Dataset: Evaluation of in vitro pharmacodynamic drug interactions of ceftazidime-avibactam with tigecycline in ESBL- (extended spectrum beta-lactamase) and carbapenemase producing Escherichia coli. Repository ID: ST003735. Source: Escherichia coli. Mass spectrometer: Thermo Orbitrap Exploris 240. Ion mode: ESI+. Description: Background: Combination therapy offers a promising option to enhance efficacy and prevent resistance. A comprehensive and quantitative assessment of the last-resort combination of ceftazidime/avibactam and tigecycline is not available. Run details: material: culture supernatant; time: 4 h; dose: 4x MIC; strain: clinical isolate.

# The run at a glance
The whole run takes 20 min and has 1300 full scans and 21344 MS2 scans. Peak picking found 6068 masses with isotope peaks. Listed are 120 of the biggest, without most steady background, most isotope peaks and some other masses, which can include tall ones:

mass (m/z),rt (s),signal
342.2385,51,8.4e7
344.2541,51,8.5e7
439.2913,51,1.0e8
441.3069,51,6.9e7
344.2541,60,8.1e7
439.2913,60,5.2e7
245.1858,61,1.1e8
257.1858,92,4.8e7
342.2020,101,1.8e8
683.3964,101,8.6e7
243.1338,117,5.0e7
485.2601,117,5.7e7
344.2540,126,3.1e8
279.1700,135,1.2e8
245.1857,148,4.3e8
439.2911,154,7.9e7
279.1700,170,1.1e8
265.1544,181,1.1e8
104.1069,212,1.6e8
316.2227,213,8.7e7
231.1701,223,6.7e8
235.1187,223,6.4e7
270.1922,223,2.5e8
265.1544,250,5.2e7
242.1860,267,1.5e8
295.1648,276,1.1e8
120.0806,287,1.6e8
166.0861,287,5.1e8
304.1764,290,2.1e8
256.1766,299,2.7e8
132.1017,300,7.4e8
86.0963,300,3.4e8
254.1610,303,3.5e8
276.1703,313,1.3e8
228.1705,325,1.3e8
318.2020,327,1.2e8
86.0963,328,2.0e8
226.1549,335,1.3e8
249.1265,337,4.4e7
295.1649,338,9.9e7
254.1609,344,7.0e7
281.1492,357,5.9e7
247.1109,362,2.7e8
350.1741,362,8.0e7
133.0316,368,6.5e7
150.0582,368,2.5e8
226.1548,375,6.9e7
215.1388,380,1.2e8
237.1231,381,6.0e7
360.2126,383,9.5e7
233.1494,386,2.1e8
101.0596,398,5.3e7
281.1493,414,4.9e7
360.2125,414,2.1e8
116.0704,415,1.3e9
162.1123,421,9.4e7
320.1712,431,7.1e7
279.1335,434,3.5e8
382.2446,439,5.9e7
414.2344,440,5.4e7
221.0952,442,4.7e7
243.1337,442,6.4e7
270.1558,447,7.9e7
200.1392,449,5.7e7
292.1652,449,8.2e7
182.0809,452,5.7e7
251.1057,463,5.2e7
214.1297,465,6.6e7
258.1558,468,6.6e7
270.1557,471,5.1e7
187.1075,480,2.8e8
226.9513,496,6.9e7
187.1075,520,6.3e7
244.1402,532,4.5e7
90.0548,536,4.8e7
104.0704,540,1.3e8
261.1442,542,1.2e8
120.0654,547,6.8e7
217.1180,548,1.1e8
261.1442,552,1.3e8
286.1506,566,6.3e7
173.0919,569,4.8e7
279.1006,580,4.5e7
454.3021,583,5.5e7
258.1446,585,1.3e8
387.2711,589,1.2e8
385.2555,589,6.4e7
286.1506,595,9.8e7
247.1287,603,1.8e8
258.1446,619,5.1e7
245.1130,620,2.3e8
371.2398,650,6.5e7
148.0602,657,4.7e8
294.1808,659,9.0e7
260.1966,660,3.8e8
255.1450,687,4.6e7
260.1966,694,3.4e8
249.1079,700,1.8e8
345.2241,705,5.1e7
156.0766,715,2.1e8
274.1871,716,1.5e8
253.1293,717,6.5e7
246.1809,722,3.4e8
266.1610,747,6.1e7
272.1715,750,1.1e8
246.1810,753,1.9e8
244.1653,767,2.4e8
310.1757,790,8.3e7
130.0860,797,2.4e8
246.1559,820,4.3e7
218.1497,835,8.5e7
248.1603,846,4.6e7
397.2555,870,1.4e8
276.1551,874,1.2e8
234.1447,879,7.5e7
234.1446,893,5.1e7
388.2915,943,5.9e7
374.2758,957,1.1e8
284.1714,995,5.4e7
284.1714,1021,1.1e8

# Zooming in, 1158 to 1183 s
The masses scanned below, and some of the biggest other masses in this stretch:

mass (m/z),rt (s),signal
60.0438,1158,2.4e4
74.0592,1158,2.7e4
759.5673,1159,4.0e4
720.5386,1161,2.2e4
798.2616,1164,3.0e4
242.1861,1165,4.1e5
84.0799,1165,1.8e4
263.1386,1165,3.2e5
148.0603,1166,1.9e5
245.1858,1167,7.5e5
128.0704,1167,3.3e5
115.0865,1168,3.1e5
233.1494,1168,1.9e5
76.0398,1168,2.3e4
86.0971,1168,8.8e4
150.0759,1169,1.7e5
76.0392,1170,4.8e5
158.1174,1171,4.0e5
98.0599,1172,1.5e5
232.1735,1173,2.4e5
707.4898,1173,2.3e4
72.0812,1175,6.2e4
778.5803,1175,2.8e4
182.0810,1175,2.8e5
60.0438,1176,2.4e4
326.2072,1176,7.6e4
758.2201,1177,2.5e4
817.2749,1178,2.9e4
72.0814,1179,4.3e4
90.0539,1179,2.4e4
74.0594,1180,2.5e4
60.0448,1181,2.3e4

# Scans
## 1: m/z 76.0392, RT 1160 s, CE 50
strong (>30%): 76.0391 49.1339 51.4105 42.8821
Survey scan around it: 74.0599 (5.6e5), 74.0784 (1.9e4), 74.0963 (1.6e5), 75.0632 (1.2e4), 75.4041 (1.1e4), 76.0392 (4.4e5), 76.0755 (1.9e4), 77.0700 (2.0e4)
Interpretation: Tentative composition C2H6NO2+. This scan alone may not settle the call.

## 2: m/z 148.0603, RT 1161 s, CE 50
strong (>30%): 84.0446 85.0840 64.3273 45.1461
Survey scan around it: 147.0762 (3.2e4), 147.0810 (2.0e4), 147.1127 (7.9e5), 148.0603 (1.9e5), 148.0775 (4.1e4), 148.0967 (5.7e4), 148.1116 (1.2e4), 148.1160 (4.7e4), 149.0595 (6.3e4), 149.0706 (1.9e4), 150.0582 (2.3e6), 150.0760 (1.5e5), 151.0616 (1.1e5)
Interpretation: The ion is C5H10NO4+. This scan alone may not settle the call. Much of the strong signal is not assigned to this ion.

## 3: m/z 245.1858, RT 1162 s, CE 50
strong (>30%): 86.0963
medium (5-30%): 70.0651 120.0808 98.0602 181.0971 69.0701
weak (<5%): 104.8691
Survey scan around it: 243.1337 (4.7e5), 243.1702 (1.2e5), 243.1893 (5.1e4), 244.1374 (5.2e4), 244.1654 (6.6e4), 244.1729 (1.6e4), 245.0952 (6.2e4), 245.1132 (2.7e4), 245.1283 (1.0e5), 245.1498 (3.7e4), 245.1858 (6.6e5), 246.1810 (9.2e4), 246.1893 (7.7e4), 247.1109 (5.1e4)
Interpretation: [M+H]+ of C12H24N2O3; a weak lead is H-Leu-Ile-OH, CCC(C)C(NC(=O)C(N)CC(C)C)C(=O)O or something close to it.
Peak formulas, by exact mass: m/z 69.0701 C5H9+; m/z 70.0651 C4H8N+; m/z 86.0963 C5H12N+; m/z 98.0602 C5H8NO+; m/z 120.0808 C8H10N+

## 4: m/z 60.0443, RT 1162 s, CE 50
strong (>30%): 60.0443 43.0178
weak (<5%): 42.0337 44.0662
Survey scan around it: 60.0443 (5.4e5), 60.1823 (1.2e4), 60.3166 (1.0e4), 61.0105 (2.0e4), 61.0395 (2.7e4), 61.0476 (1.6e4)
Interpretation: The ion is C2H6NO+. Likely class: Carboximidic acids and derivatives.
Peak formulas, by exact mass: m/z 42.0337 C2H4N+ (H2O lost); m/z 43.0178 C2H3O+ (NH3 lost); m/z 60.0443 C2H6NO+ precursor

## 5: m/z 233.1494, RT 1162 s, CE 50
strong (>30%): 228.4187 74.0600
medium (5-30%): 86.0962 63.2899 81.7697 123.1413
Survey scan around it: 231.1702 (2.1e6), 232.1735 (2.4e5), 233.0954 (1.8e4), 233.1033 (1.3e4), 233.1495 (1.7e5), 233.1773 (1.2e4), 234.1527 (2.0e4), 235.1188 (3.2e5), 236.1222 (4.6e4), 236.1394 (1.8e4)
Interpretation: The ion is C10H21N2O4+. Much of the strong signal is not assigned to this ion.

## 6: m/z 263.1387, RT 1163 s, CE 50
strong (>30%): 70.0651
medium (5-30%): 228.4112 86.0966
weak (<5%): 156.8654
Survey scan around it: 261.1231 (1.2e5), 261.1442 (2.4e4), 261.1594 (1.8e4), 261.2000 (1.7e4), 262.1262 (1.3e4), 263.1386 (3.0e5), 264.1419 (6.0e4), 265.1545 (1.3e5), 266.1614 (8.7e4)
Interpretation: Tentative composition C14H19N2O3+.
Ranked candidates for C14H18N2O3 [M+H]+: Prolylyphenylalanine, O=C(O)C(Cc1ccccc1)NC(=O)C1CCCN1: 29%; none of these: 71%
Peak formulas, by exact mass: m/z 70.0651 C4H8N+; m/z 86.0966 C5H12N+

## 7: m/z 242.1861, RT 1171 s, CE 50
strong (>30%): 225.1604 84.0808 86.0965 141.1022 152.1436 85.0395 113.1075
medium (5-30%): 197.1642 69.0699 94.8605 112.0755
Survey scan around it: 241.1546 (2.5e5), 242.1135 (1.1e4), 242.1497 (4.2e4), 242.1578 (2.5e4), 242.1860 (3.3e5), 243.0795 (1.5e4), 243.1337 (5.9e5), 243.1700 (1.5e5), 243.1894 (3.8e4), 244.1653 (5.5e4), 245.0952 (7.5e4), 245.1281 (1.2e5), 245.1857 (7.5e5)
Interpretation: C12H24N3O2+; most likely C12H23N3O2 as [M+H]+. No structure assigned.
Ranked candidates for C12H23N3O2 [M+H]+: 3-(4-aminobutyl)-6-(2-methylpropyl)piperazine-2,5-dione, CC(C)CC1NC(=O)C(CCCCN)NC1=O: 34%; 3-(4-aminobutyl)-6-[(2S)-butan-2-yl]piperazine-2,5-dione, CCC(C)C1NC(=O)C(CCCCN)NC1=O (in silico): 12%; none of these: 54%
Peak formulas, by exact mass: m/z 69.0699 C5H9+; m/z 84.0808 C5H10N+; m/z 85.0395 C3H5N2O+; m/z 86.0965 C5H12N+; m/z 112.0755 C6H10NO+; m/z 113.1075 C6H13N2+; m/z 141.1022 C7H13N2O+; m/z 152.1436 C10H18N+ (C2H6N2O2 lost); m/z 197.1642 C11H21N2O+ (CH3NO lost); m/z 225.1604 C12H21N2O2+ (NH3 lost)

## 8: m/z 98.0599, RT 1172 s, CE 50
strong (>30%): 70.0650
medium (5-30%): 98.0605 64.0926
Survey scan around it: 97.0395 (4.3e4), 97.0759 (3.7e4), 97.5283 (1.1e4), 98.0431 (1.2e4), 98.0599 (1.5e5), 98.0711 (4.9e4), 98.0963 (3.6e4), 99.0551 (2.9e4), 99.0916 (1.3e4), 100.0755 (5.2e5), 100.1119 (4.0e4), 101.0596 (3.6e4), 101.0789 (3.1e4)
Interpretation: The ion is C5H8NO+. This scan alone may not settle the call.
Ranked candidates for C5H9NO2 [M+H-H2O]+: 4-iminopentanoic acid, CC(=N)CCC(=O)O: 11%; none of these: 89%
Peak formulas, by exact mass: m/z 70.0650 C4H8N+ (CO lost); m/z 98.0605 C5H8NO+ precursor

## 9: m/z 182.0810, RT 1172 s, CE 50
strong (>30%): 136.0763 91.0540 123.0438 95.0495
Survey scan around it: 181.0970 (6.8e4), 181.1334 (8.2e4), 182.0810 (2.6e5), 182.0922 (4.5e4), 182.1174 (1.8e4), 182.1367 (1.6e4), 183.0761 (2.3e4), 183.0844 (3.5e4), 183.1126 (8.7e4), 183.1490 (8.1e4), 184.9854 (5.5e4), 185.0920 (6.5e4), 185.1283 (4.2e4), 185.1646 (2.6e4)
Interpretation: [M+H]+ of C9H11NO3; a weak lead is Tyrosine, NC(Cc1ccc(O)cc1)C(=O)O or something close to it.
Ranked candidates for C9H11NO3 [M+H]+: Tyrosine, NC(Cc1ccc(O)cc1)C(=O)O: 37%; 3-Hydroxyphenylalanine, NC(Cc1cccc(O)c1)C(=O)O: 6%; o-Tyrosine, NC(Cc1ccccc1O)C(=O)O: 6%; none of these: 51%
Peak formulas, by exact mass: m/z 91.0540 C7H7+ (C2H5NO3 lost); m/z 95.0495 C6H7O+ (C3H5NO2 lost); m/z 123.0438 C7H7O2+ (C2H5NO lost); m/z 136.0763 C8H10NO+ (CH2O2 lost)

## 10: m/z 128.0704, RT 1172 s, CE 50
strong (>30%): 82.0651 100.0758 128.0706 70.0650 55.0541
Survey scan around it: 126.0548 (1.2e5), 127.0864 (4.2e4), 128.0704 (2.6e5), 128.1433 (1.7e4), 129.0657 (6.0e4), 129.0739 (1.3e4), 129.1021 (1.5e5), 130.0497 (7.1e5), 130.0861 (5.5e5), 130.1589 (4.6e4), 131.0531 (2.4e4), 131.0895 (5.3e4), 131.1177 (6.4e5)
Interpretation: C6H10NO2+; most likely C6H9NO2 as [M+H]+. No structure assigned.
Peak formulas, by exact mass: m/z 55.0541 C4H7+ (C2H3NO2 lost); m/z 70.0650 C4H8N+ (C2H2O2 lost); m/z 82.0651 C5H8N+ (CH2O2 lost); m/z 100.0758 C5H10NO+ (CO lost); m/z 128.0706 C6H10NO2+ precursor

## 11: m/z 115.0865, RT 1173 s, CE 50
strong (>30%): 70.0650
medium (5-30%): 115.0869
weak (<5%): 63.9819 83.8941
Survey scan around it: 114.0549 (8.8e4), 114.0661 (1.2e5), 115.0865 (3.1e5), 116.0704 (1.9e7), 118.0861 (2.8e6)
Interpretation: C5H11N2O+; most likely C5H10N2O as [M+H]+. No structure assigned. Likely class: Carboxylic acids and derivatives.
Peak formulas, by exact mass: m/z 70.0650 C4H8N+ (CH3NO lost); m/z 115.0869 C5H11N2O+ precursor

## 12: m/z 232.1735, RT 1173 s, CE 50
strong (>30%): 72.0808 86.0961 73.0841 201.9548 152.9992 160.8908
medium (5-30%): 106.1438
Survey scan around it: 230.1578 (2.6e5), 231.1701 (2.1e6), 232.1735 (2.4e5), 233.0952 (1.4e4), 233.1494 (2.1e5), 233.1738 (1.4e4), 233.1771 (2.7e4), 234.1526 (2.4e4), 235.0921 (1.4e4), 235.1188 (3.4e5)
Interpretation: The ion is C11H23N2O3+. What was isolated is the M+1 isotope of that ion.

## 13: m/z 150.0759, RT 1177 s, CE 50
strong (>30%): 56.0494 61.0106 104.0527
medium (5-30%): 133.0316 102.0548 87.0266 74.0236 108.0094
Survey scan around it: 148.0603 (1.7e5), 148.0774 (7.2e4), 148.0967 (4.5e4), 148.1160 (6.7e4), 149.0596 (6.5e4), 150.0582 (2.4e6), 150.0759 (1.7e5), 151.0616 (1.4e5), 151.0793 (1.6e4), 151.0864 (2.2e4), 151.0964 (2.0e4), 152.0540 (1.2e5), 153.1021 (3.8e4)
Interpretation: C5H12NO4+; most likely C5H11NO4 as [M+H]+. No structure assigned. Much of the strong signal is not assigned to this ion. The spectrum may be mixed.

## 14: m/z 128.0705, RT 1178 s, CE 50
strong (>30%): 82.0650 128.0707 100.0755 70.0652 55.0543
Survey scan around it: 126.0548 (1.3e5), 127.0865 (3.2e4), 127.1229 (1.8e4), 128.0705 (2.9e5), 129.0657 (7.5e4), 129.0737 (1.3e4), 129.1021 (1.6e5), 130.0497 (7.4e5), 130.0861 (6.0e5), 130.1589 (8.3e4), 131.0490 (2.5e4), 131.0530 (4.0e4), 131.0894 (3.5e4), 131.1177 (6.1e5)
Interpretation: C6H10NO2+; most likely C6H9NO2 as [M+H]+. No structure assigned.
Peak formulas, by exact mass: m/z 55.0543 C4H7+ (C2H3NO2 lost); m/z 70.0652 C4H8N+ (C2H2O2 lost); m/z 82.0650 C5H8N+ (CH2O2 lost); m/z 100.0755 C5H10NO+ (CO lost); m/z 128.0707 C6H10NO2+ precursor

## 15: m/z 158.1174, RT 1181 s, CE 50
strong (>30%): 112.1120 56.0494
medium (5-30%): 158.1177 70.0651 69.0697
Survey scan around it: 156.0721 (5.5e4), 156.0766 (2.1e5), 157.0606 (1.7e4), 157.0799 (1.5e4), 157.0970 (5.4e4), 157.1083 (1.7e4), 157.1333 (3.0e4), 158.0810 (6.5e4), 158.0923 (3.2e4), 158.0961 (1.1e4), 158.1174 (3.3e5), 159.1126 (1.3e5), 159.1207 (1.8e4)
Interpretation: C8H16NO2+; most likely C8H15NO2 as [M+H]+. No structure assigned.
Ranked candidates for C8H15NO2 [M+H]+: 2-(ethenylamino)-4-methylpentanoic acid, C=CNC(CC(C)C)C(=O)O: 19%; 2-methyl-4-(2-methylpropyl)-1,3-oxazolidin-5-one, CC(C)CC1NC(C)OC1=O: 9%; 2-(pentylideneamino)propanoic acid, CCCCC=NC(C)C(=O)O: 6%; C=CNC(C(=O)O)C(C)CC (in silico): 5%; none of these: 61%
Peak formulas, by exact mass: m/z 56.0494 C3H6N+; m/z 69.0697 C5H9+ (C3H7NO2 lost); m/z 70.0651 C4H8N+ (C4H8O2 lost); m/z 112.1120 C7H14N+ (CH2O2 lost); m/z 158.1177 C8H16NO2+ precursor

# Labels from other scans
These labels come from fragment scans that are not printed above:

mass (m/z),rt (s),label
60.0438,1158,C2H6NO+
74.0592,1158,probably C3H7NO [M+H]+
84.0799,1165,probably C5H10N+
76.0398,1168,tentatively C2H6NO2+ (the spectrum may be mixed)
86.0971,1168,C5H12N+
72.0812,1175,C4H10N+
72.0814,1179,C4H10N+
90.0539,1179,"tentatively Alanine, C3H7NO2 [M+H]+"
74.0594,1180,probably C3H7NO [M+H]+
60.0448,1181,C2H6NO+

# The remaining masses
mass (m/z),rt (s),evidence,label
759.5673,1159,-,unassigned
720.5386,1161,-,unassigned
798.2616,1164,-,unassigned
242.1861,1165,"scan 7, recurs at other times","probably C12H23N3O2 [M+H]+ (perhaps background, or a peak's tail)"
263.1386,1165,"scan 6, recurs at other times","tentatively C14H19N2O3+ (perhaps background, or a peak's tail)"
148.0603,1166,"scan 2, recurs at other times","probably C5H10NO4+ (the spectrum may be mixed) (perhaps background, or a peak's tail)"
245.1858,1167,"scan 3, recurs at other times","tentatively H-Leu-Ile-OH or an isomer, C12H24N2O3 [M+H]+ (perhaps background, or a peak's tail)"
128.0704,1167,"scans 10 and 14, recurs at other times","probably C6H9NO2 [M+H]+ (perhaps background, or a peak's tail)"
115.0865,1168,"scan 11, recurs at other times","probably C5H10N2O [M+H]+ (perhaps background, or a peak's tail)"
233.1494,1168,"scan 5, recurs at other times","probably C10H21N2O4+ (the spectrum may be mixed) (perhaps background, or a peak's tail)"
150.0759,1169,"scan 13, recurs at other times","probably C5H11NO4 [M+H]+ (the spectrum may be mixed) (perhaps background, or a peak's tail)"
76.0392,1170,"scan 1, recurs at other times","tentatively C2H6NO2+ (perhaps background, or a peak's tail)"
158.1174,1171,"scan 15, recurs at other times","probably C8H15NO2 [M+H]+ (perhaps background, or a peak's tail)"
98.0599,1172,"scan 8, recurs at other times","probably C5H8NO+ (perhaps background, or a peak's tail)"
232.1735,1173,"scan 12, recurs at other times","perhaps an isotope peak of C11H23N2O3+ (perhaps background, or a peak's tail)"
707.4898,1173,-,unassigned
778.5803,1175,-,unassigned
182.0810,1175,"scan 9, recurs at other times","tentatively Tyrosine or an isomer, C9H11NO3 [M+H]+ (perhaps background, or a peak's tail)"
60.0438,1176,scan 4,C2H6NO+
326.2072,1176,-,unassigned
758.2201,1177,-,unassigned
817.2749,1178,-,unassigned